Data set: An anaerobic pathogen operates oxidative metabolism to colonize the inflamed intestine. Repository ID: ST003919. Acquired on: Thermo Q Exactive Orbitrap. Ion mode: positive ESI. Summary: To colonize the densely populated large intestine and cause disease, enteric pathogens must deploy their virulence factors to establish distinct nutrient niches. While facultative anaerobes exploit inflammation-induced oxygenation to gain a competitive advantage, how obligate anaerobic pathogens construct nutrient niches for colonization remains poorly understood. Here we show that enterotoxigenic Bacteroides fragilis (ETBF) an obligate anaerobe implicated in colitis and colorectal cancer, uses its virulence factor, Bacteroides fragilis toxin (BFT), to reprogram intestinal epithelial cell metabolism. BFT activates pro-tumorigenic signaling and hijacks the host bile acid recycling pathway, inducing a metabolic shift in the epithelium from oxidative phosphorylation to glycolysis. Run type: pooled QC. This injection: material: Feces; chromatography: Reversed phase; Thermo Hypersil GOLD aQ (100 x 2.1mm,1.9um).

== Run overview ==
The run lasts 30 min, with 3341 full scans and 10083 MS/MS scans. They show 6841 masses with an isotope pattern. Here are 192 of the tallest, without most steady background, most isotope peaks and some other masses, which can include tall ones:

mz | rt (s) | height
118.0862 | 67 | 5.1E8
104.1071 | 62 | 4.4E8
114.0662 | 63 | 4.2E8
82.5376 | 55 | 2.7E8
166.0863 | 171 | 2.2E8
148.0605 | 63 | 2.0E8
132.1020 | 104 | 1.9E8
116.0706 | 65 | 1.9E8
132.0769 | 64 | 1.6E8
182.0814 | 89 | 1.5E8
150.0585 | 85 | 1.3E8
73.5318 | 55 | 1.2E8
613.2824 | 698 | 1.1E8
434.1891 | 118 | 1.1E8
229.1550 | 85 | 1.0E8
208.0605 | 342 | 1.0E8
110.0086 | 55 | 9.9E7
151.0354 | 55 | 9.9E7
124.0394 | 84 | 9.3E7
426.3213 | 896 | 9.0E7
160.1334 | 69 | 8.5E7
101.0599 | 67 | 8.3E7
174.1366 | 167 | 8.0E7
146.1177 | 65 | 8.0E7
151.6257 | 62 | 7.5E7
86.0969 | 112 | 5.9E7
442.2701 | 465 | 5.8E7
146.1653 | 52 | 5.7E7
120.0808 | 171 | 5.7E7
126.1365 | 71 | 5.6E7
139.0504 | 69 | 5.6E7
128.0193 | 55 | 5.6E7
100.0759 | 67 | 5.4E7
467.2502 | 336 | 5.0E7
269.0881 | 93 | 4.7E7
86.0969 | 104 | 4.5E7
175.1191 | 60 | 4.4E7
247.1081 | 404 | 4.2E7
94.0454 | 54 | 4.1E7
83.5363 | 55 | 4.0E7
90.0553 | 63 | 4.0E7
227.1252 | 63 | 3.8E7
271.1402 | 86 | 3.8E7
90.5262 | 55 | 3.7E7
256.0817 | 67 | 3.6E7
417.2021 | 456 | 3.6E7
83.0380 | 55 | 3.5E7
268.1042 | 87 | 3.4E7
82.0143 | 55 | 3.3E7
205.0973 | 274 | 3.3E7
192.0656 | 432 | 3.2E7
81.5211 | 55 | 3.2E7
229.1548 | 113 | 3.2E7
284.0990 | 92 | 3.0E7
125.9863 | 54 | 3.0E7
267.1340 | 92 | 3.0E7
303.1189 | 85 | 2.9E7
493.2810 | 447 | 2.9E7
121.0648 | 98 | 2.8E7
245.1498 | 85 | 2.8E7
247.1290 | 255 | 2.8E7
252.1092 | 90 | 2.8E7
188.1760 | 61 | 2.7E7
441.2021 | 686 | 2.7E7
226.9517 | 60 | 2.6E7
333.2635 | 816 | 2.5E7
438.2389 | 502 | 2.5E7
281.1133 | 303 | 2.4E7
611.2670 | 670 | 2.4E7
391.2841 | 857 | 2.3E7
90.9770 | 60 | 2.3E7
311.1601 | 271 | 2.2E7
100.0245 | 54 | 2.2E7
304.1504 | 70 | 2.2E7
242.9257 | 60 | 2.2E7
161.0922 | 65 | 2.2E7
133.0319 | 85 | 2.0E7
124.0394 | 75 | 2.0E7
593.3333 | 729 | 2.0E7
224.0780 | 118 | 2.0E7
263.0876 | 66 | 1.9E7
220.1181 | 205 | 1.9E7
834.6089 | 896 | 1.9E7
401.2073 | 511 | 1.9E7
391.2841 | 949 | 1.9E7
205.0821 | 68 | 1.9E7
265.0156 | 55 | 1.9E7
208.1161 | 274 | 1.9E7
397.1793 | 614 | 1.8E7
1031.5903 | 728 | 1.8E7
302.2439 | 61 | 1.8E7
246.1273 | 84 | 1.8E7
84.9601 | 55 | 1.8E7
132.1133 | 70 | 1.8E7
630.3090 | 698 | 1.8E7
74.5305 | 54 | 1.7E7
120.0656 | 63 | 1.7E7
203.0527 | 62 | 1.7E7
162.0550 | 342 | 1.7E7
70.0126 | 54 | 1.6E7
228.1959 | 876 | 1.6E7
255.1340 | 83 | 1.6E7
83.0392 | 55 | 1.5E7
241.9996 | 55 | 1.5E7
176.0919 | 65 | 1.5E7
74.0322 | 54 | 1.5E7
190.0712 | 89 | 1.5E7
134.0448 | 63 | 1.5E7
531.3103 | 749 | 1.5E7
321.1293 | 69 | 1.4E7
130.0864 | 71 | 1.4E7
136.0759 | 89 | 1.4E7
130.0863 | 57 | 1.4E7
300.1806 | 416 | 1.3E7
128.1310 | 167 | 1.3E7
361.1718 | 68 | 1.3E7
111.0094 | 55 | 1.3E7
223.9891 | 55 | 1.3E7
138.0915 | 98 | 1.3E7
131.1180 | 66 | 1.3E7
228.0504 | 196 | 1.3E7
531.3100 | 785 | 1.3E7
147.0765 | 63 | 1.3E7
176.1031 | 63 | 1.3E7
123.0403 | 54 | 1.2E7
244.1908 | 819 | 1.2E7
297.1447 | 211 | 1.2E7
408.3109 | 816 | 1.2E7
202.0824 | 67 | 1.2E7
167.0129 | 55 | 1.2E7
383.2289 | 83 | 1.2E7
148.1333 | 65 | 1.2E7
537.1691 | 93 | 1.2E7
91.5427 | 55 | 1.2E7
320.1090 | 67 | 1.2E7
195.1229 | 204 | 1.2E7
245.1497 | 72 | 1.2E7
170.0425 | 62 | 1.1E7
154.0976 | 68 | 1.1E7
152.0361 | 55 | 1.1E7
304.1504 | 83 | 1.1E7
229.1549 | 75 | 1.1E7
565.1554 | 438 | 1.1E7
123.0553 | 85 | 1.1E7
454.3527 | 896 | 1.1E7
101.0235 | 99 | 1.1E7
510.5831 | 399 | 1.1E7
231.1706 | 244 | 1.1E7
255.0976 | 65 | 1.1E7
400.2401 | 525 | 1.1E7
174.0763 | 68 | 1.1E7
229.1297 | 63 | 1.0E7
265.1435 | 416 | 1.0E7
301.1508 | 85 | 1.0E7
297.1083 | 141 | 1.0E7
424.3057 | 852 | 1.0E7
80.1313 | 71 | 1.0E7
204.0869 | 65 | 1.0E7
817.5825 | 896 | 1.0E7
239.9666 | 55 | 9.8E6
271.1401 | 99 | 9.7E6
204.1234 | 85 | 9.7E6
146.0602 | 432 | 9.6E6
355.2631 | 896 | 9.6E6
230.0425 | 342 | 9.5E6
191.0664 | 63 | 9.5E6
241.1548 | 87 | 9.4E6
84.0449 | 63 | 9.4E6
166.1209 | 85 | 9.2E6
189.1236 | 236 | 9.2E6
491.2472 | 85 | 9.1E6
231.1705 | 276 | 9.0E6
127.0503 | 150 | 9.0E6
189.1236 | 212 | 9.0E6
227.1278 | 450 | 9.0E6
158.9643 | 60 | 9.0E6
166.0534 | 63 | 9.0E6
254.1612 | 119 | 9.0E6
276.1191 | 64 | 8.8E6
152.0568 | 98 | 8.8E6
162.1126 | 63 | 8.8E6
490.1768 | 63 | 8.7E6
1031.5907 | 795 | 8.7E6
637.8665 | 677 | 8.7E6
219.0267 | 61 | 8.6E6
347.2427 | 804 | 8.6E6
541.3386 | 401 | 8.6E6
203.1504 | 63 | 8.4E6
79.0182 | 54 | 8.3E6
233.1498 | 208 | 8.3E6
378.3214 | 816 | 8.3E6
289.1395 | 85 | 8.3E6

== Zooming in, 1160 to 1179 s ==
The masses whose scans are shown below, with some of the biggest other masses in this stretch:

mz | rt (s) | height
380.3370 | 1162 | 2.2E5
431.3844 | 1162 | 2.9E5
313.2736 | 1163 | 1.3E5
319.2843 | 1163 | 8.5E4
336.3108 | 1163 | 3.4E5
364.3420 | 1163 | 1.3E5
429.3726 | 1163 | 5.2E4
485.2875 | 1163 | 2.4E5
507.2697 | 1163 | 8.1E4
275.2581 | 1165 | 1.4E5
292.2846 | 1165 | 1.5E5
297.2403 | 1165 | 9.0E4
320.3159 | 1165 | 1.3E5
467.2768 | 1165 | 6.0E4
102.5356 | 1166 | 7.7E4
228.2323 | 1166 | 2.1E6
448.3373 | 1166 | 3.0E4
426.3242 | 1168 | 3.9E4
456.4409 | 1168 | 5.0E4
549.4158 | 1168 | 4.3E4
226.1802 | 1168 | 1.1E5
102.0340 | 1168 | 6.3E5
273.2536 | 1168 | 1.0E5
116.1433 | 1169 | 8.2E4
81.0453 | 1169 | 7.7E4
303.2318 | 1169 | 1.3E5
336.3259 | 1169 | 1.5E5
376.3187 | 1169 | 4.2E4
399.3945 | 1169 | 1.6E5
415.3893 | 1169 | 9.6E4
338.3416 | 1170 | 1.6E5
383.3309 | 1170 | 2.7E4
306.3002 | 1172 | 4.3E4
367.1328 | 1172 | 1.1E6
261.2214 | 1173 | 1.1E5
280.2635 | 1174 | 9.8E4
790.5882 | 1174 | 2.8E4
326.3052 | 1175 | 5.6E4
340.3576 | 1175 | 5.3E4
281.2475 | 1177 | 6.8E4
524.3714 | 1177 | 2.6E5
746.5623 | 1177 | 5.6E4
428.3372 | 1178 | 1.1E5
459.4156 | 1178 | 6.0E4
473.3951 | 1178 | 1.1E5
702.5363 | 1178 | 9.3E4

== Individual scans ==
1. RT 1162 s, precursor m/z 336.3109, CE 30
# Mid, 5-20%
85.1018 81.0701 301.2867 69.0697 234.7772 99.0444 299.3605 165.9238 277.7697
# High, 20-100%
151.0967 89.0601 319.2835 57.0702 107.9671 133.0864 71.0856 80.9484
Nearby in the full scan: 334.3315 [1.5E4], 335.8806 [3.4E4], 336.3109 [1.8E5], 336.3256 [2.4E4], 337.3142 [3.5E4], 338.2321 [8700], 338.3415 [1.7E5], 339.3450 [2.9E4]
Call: Likely Triethylene Glycol Monododecyl Ether, CCCCCCCCCCCCOCCOCCOCCO or a close isomer (C18H38O4, [M+NH4]+). Estimated probability 0.76. Class: Organooxygen compounds.
Peaks:
- m/z 151.0967 C6H15O4+
- m/z 99.0444 C5H7O2+
- m/z 85.1018 C6H13+
- m/z 81.0701 C6H9+
- m/z 71.0856 C5H11+
- m/z 69.0697 C5H9+
- m/z 57.0702 C4H9+

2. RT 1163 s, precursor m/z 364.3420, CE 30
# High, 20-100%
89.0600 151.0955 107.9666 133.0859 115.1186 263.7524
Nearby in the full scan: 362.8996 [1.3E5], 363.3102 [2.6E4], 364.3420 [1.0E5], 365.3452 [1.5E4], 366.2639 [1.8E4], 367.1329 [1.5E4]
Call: Best ion formula, uncertain: C20H46NO4+.

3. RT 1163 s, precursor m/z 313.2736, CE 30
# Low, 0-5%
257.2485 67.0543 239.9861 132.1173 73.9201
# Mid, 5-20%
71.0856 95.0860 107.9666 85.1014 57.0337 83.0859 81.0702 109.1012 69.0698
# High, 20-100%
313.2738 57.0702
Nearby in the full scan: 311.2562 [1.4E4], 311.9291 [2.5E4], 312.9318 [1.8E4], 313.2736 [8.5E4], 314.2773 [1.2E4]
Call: The ion is C19H37O3+. Estimated probability 1.00. Class: Glycerolipids.
Peaks:
- m/z 313.2738 C19H37O3+ precursor
- m/z 257.2485 C16H33O2+
- m/z 109.1012 C8H13+
- m/z 95.0860 C7H11+
- m/z 85.1014 C6H13+
- m/z 83.0859 C6H11+
- m/z 81.0702 C6H9+
- m/z 71.0856 C5H11+
- m/z 69.0698 C5H9+
- m/z 67.0543 C5H7+
- m/z 57.0702 C4H9+
- m/z 57.0337 C3H5O+

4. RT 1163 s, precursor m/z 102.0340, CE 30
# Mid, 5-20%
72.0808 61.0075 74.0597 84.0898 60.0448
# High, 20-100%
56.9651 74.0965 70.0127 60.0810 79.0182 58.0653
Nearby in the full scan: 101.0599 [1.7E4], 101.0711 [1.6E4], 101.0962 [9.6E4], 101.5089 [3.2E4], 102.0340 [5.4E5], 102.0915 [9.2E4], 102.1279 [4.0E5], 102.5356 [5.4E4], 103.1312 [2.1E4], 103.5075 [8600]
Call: No confident match or formula. The spectrum may be mixed.

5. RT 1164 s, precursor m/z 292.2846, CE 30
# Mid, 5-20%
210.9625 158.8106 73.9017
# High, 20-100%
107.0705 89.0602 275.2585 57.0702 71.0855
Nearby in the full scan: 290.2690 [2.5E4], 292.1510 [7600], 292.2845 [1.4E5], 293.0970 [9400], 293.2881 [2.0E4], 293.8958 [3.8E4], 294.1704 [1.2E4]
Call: The ion is C16H38NO3+. Estimated probability 0.99. Class: Organooxygen compounds.
Peaks:
- m/z 275.2585 C16H35O3+
- m/z 107.0705 C4H11O3+
- m/z 71.0855 C5H11+
- m/z 57.0702 C4H9+
Chance of each structure for C16H34O3 [M+NH4]+:
- 0.53 2-(2-dodecoxyethoxy)ethanol, CCCCCCCCCCCCOCCOCCO
- 0.04 2-[2-(10-methylundecoxy)ethoxy]ethanol, CC(C)CCCCCCCCCOCCOCCO
- 0.03 2-[2-(9-methylundecoxy)ethoxy]ethanol, CCC(C)CCCCCCCCOCCOCCO
- 0.40 something else

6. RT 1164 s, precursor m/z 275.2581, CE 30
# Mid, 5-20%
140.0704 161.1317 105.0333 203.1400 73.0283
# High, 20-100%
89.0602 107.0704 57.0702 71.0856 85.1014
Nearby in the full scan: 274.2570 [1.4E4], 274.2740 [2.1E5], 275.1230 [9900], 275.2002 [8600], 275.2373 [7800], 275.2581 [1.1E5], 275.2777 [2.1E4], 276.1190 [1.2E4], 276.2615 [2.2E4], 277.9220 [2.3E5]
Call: Elutes with scan 5, and the two masses fit one molecule, C16H34O3, as [M+NH4]+ there and [M+H]+ here. So this ion is probably C16H35O3+.
Peaks:
- m/z 107.0704 C4H11O3+
- m/z 85.1014 C6H13+
- m/z 73.0283 C3H5O2+
- m/z 71.0856 C5H11+
- m/z 57.0702 C4H9+

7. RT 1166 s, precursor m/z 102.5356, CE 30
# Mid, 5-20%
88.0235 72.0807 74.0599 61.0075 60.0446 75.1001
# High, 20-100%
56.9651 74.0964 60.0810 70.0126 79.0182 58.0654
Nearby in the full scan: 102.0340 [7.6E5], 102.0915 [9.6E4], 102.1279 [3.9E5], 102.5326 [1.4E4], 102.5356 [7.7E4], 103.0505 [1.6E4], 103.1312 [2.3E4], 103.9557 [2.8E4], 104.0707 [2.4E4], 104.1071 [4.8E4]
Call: No annotation. The spectrum may be mixed.

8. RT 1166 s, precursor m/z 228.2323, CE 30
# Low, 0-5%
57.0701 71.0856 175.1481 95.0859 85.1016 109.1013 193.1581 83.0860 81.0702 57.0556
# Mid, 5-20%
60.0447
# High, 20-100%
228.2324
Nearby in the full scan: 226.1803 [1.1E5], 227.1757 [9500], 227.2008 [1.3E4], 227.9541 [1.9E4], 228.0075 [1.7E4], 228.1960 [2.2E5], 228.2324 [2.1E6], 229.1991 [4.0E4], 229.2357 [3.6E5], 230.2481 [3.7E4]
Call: The ion is C14H30NO+. Estimated probability 0.99.
Peaks:
- m/z 228.2324 C14H30NO+ precursor
- m/z 109.1013 C8H13+
- m/z 95.0859 C7H11+
- m/z 85.1016 C6H13+
- m/z 83.0860 C6H11+
- m/z 81.0702 C6H9+
- m/z 71.0856 C5H11+
- m/z 60.0447 C2H6NO+
- m/z 57.0701 C4H9+
Chance of each structure for C14H29NO [M+H]+:
- 0.13 N-dodecylacetamide, CCCCCCCCCCCCNC(C)=O
- 0.87 something else

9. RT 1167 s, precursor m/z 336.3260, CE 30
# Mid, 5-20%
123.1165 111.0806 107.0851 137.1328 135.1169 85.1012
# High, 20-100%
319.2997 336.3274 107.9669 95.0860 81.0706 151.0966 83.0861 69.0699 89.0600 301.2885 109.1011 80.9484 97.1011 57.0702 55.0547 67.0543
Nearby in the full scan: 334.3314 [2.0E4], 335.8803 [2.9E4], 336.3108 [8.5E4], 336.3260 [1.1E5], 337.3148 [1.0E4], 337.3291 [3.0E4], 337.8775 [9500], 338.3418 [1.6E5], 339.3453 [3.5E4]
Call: Best ion formula, uncertain: C22H42NO+. Estimated probability 0.82. The spectrum may be mixed.
Peaks:
- m/z 336.3274 C22H42NO+ precursor
- m/z 319.2997 C22H39O+
- m/z 301.2885 C22H37+
- m/z 137.1328 C10H17+
- m/z 135.1169 C10H15+
- m/z 123.1165 C9H15+
- m/z 111.0806 C7H11O+
- m/z 109.1011 C8H13+
- m/z 107.0851 C8H11+
- m/z 97.1011 C7H13+
- m/z 95.0860 C7H11+
- m/z 85.1012 C6H13+
- m/z 83.0861 C6H11+
- m/z 81.0706 C6H9+
- m/z 69.0699 C5H9+
- m/z 67.0543 C5H7+
- m/z 57.0702 C4H9+
- m/z 55.0547 C4H7+

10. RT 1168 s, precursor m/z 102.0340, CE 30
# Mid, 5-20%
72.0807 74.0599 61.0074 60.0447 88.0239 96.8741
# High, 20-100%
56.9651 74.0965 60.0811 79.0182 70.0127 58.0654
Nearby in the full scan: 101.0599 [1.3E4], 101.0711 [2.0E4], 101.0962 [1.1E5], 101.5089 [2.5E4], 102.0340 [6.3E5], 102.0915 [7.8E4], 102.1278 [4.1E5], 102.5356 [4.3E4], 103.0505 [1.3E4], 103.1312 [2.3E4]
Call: No confident match or formula.

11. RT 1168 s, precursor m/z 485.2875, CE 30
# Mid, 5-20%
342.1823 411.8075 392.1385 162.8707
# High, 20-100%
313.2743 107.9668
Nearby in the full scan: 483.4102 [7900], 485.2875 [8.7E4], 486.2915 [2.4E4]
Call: A weak lead: LPG 16:0, C22H45O9P, [M+H]+. Estimated probability 0.63.
Peaks:
- m/z 313.2743 C19H37O3+

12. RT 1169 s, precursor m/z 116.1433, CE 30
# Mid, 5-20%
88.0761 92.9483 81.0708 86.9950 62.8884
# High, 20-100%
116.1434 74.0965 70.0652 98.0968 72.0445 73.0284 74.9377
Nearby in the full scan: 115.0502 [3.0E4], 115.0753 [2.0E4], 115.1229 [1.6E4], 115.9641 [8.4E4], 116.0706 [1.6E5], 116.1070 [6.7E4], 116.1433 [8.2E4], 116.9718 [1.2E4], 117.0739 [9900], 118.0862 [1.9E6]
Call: Best ion formula, uncertain: C7H18N+. The spectrum may be mixed.

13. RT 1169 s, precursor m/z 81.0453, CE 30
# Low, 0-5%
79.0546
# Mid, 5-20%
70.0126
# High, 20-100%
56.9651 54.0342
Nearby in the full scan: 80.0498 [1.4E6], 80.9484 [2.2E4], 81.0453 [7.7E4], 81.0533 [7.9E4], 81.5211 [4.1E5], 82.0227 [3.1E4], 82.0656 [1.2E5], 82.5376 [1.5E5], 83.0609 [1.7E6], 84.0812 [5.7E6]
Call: Precursor loses HCN to 54.0342. Small ions: 54.0342 C3H4N+. The spectrum may be mixed.

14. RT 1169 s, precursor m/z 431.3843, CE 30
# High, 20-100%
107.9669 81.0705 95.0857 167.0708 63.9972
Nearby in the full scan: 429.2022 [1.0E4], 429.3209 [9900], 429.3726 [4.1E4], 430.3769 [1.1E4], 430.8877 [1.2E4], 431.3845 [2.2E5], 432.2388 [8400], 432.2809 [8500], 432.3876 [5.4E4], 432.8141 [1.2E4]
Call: Small ions: 167.0708 C9H11O3+, 95.0857 C7H11+.

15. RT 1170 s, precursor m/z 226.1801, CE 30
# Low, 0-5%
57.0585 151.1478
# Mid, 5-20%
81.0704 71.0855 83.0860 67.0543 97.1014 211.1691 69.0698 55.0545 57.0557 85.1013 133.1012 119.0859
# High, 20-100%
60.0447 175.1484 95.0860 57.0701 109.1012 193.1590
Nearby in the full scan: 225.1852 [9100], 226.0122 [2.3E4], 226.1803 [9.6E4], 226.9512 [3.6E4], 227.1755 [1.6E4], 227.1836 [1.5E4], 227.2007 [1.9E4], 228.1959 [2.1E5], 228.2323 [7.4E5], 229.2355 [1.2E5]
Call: The ion is C13H24NO2+. Estimated probability 0.93.
Peaks:
- m/z 151.1478 C11H19+
- m/z 133.1012 C10H13+
- m/z 119.0859 C9H11+
- m/z 109.1012 C8H13+
- m/z 97.1014 C7H13+
- m/z 95.0860 C7H11+
- m/z 85.1013 C6H13+
- m/z 83.0860 C6H11+
- m/z 81.0704 C6H9+
- m/z 71.0855 C5H11+
- m/z 69.0698 C5H9+
- m/z 67.0543 C5H7+
- m/z 60.0447 C2H6NO+
- m/z 57.0701 C4H9+
- m/z 55.0545 C4H7+

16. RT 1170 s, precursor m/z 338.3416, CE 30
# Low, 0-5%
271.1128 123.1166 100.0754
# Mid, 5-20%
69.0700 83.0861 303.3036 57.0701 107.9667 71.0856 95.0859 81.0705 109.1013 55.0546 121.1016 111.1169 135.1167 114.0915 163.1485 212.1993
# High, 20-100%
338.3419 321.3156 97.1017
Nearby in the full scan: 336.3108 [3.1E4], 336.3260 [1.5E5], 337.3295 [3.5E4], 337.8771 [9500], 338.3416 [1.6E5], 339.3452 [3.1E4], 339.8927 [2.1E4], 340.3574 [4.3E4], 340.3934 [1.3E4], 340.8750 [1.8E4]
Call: Lipid FA 22:1 amide (C22H43NO, [M+H]+); chains and positions are not fixed. A better scan would help confirm this. Estimated probability 0.91.
Peaks:
- m/z 338.3419 C22H44NO+ precursor
- m/z 321.3156 C22H41O+
- m/z 163.1485 C12H19+
- m/z 135.1167 C10H15+
- m/z 123.1166 C9H15+
- m/z 121.1016 C9H13+
- m/z 114.0915 C6H12NO+
- m/z 111.1169 C8H15+
- m/z 109.1013 C8H13+
- m/z 100.0754 C5H10NO+
- m/z 97.1017 C7H13+
- m/z 95.0859 C7H11+
- m/z 83.0861 C6H11+
- m/z 81.0705 C6H9+
- m/z 71.0856 C5H11+
- m/z 69.0700 C5H9+
- m/z 57.0701 C4H9+
- m/z 55.0546 C4H7+

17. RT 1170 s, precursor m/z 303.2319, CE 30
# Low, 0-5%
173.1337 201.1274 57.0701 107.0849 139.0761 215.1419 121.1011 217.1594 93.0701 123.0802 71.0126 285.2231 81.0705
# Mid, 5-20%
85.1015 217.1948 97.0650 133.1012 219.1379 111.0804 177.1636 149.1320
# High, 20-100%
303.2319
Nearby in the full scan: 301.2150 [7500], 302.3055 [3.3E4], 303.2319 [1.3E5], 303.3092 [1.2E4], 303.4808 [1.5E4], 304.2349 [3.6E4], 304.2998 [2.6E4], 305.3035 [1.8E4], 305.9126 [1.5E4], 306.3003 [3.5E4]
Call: The ion is C20H31O2+. Estimated probability 0.99.
Peaks:
- m/z 303.2319 C20H31O2+ precursor
- m/z 219.1379 C14H19O2+
- m/z 217.1948 C16H25+
- m/z 217.1594 C15H21O+
- m/z 201.1274 C14H17O+
- m/z 177.1636 C13H21+
- m/z 173.1337 C13H17+
- m/z 149.1320 C11H17+
- m/z 139.0761 C8H11O2+
- m/z 133.1012 C10H13+
- m/z 123.0802 C8H11O+
- m/z 121.1011 C9H13+
- m/z 111.0804 C7H11O+
- m/z 107.0849 C8H11+
- m/z 97.0650 C6H9O+
- m/z 93.0701 C7H9+
- m/z 85.1015 C6H13+
- m/z 81.0705 C6H9+
- m/z 71.0126 C3H3O2+
- m/z 57.0701 C4H9+

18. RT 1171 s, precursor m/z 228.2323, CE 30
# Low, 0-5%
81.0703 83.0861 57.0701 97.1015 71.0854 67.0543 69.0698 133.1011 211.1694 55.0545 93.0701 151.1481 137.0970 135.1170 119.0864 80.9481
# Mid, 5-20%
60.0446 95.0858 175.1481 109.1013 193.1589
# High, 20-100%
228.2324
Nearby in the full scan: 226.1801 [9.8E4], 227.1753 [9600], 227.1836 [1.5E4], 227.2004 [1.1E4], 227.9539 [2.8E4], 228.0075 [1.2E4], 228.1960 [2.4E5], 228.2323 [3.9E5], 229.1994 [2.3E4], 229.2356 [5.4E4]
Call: C14H30NO+; most likely C14H29NO as [M+H]+. No structure assigned. Estimated probability 0.83.
Peaks:
- m/z 228.2324 C14H30NO+ precursor
- m/z 151.1481 C11H19+
- m/z 109.1013 C8H13+
- m/z 97.1015 C7H13+
- m/z 95.0858 C7H11+
- m/z 93.0701 C7H9+
- m/z 83.0861 C6H11+
- m/z 81.0703 C6H9+
- m/z 71.0854 C5H11+
- m/z 69.0698 C5H9+
- m/z 67.0543 C5H7+
- m/z 60.0446 C2H6NO+
- m/z 57.0701 C4H9+
- m/z 55.0545 C4H7+
Chance of each structure for C14H29NO [M+H]+:
- 0.14 Tetradecanamide, CCCCCCCCCCCCCC(N)=O
- 0.07 N-dodecylacetamide, CCCCCCCCCCCCNC(C)=O
- 0.79 something else

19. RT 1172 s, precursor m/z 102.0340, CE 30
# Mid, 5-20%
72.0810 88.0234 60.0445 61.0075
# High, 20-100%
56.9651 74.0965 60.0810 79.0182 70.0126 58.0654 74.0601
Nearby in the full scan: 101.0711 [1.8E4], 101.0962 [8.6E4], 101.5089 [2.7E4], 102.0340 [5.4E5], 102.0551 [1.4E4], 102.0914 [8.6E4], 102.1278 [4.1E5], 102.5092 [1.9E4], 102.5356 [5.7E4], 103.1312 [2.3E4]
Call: Unknown. The spectrum may be mixed.

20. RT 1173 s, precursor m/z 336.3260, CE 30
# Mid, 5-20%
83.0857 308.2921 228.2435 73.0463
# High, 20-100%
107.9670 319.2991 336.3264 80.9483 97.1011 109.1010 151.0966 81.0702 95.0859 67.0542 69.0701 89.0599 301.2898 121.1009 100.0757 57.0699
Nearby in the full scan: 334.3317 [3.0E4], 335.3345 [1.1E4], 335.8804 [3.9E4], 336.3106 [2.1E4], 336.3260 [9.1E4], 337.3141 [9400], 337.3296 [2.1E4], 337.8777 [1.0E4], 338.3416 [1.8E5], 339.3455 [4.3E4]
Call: Best ion formula, uncertain: C22H42NO+. Estimated probability 0.82.
Peaks:
- m/z 336.3264 C22H42NO+ precursor
- m/z 319.2991 C22H39O+
- m/z 301.2898 C22H37+
- m/z 121.1009 C9H13+
- m/z 109.1010 C8H13+
- m/z 100.0757 C5H10NO+
- m/z 97.1011 C7H13+
- m/z 95.0859 C7H11+
- m/z 83.0857 C6H11+
- m/z 81.0702 C6H9+
- m/z 69.0701 C5H9+
- m/z 67.0542 C5H7+
- m/z 57.0699 C4H9+

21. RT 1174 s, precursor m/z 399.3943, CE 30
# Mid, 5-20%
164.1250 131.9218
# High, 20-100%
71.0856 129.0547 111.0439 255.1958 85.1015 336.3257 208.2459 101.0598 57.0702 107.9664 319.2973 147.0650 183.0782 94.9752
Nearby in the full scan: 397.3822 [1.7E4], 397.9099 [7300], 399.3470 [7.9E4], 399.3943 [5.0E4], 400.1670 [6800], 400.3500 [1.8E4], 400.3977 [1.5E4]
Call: Small ions: 129.0547 C6H9O3+, 111.0439 C6H7O2+, 101.0598 C5H9O2+, 85.1015 C6H13+, 71.0856 C5H11+, 57.0702 C4H9+. The spectrum may be mixed.

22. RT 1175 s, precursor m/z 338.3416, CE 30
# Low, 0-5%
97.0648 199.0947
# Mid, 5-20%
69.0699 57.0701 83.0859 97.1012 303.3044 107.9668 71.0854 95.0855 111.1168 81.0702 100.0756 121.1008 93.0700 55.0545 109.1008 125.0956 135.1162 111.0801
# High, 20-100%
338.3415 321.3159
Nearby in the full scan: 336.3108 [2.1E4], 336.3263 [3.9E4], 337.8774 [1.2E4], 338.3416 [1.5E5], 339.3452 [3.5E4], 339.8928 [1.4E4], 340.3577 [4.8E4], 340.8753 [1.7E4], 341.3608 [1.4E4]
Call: A weak lead: FA 22:1 amide, C22H43NO, [M+H]+. Estimated probability 0.56.
Peaks:
- m/z 338.3415 C22H44NO+ precursor
- m/z 321.3159 C22H41O+
- m/z 303.3044 C22H39+
- m/z 135.1162 C10H15+
- m/z 125.0956 C8H13O+
- m/z 121.1008 C9H13+
- m/z 111.1168 C8H15+
- m/z 111.0801 C7H11O+
- m/z 109.1008 C8H13+
- m/z 100.0756 C5H10NO+
- m/z 97.1012 C7H13+
- m/z 97.0648 C6H9O+
- m/z 95.0855 C7H11+
- m/z 93.0700 C7H9+
- m/z 83.0859 C6H11+
- m/z 81.0702 C6H9+
- m/z 71.0854 C5H11+
- m/z 69.0699 C5H9+
- m/z 57.0701 C4H9+
- m/z 55.0545 C4H7+

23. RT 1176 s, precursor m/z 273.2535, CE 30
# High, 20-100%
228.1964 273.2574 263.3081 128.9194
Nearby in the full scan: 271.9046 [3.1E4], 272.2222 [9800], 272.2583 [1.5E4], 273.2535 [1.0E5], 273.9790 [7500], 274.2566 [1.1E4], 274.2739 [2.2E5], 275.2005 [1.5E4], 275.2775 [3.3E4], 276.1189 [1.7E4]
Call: Best ion formula, uncertain: C15H33N2O2+. Estimated probability 0.51.
Peaks:
- m/z 228.1964 C13H26NO2+

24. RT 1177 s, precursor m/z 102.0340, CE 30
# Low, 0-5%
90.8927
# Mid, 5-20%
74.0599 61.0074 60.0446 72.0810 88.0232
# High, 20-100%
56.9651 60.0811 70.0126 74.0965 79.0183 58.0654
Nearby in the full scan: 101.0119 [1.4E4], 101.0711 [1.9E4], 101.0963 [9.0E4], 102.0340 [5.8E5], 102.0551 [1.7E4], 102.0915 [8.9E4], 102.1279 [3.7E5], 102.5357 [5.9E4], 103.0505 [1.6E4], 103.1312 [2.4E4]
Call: No annotation. The spectrum may be mixed.

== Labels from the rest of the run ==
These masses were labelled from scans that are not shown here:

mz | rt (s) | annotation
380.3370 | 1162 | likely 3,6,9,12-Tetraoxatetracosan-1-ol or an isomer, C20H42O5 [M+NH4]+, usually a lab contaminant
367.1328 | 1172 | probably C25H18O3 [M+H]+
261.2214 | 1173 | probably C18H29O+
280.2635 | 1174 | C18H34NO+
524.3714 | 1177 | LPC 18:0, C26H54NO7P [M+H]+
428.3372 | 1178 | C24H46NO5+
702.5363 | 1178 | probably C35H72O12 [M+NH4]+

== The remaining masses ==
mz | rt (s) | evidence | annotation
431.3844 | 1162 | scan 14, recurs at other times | unknown (perhaps background, or a peak's tail)
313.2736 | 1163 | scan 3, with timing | C19H37O3+, probably an in-source fragment of the molecule that gives 485.2875 (tentatively LPG 16:0)
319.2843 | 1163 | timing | probably [M+H]+ of the molecule that gives 336.3108 (likely Triethylene Glycol Monododecyl Ether or an isomer), usually a lab contaminant
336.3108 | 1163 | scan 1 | likely Triethylene Glycol Monododecyl Ether or an isomer, C18H38O4 [M+NH4]+, usually a lab contaminant
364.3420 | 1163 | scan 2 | tentatively C20H46NO4+
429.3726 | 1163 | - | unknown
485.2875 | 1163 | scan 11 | tentatively LPG 16:0, C22H45O9P [M+H]+
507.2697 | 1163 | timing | probably [M+Na]+ of the molecule that gives 485.2875 (tentatively LPG 16:0)
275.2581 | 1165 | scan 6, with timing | probably [M+H]+ of the molecule that gives 292.2846 (C16H34O3)
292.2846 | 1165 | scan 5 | C16H38NO3+, which with 275.2581 and 297.2403 fits [M+NH4]+ of C16H34O3
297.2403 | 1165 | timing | probably [M+Na]+ of the molecule that gives 292.2846 (C16H34O3)
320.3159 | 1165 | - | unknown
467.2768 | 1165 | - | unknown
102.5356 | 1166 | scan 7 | unknown
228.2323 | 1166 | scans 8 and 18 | probably C14H29NO [M+H]+
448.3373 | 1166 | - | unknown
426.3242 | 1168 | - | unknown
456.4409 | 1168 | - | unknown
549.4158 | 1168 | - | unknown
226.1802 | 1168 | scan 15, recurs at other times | C13H24NO2+ (perhaps background, or a peak's tail)
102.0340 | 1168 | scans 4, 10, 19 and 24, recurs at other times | unknown (perhaps background, or a peak's tail)
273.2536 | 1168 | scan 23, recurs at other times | tentatively C15H33N2O2+ (perhaps background, or a peak's tail)
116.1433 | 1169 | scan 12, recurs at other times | tentatively C7H18N+ (the spectrum may be mixed) (perhaps background, or a peak's tail)
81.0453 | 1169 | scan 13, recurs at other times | unknown (perhaps background, or a peak's tail)
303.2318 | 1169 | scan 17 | C20H31O2+
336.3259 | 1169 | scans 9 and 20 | tentatively C22H42NO+ (the spectrum may be mixed)
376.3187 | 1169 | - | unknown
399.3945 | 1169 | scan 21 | unknown
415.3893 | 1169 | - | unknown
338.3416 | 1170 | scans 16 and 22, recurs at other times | likely FA 22:1 amide, C22H43NO [M+H]+, usually a lab contaminant (perhaps background, or a peak's tail)
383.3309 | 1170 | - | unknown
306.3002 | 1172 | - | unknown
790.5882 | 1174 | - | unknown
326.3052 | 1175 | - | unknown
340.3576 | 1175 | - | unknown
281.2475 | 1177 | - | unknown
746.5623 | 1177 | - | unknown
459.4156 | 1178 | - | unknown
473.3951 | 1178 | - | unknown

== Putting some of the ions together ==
- At 1163 s, 2 masses probably come from one molecule, likely Triethylene Glycol Monododecyl Ether or an isomer (C18H38O4), usually a lab contaminant: 336.3108 [M+NH4]+ and 319.2843 [M+H]+.
- At 1163 s, 3 masses probably come from one molecule, tentatively LPG 16:0 (C22H45O9P): 485.2875 [M+H]+, 507.2697 [M+Na]+ and 313.2736 fragment.
- At 1165 s, 3 masses probably come from one molecule, C16H34O3: 292.2846 [M+NH4]+, 275.2581 [M+H]+ and 297.2403 [M+Na]+.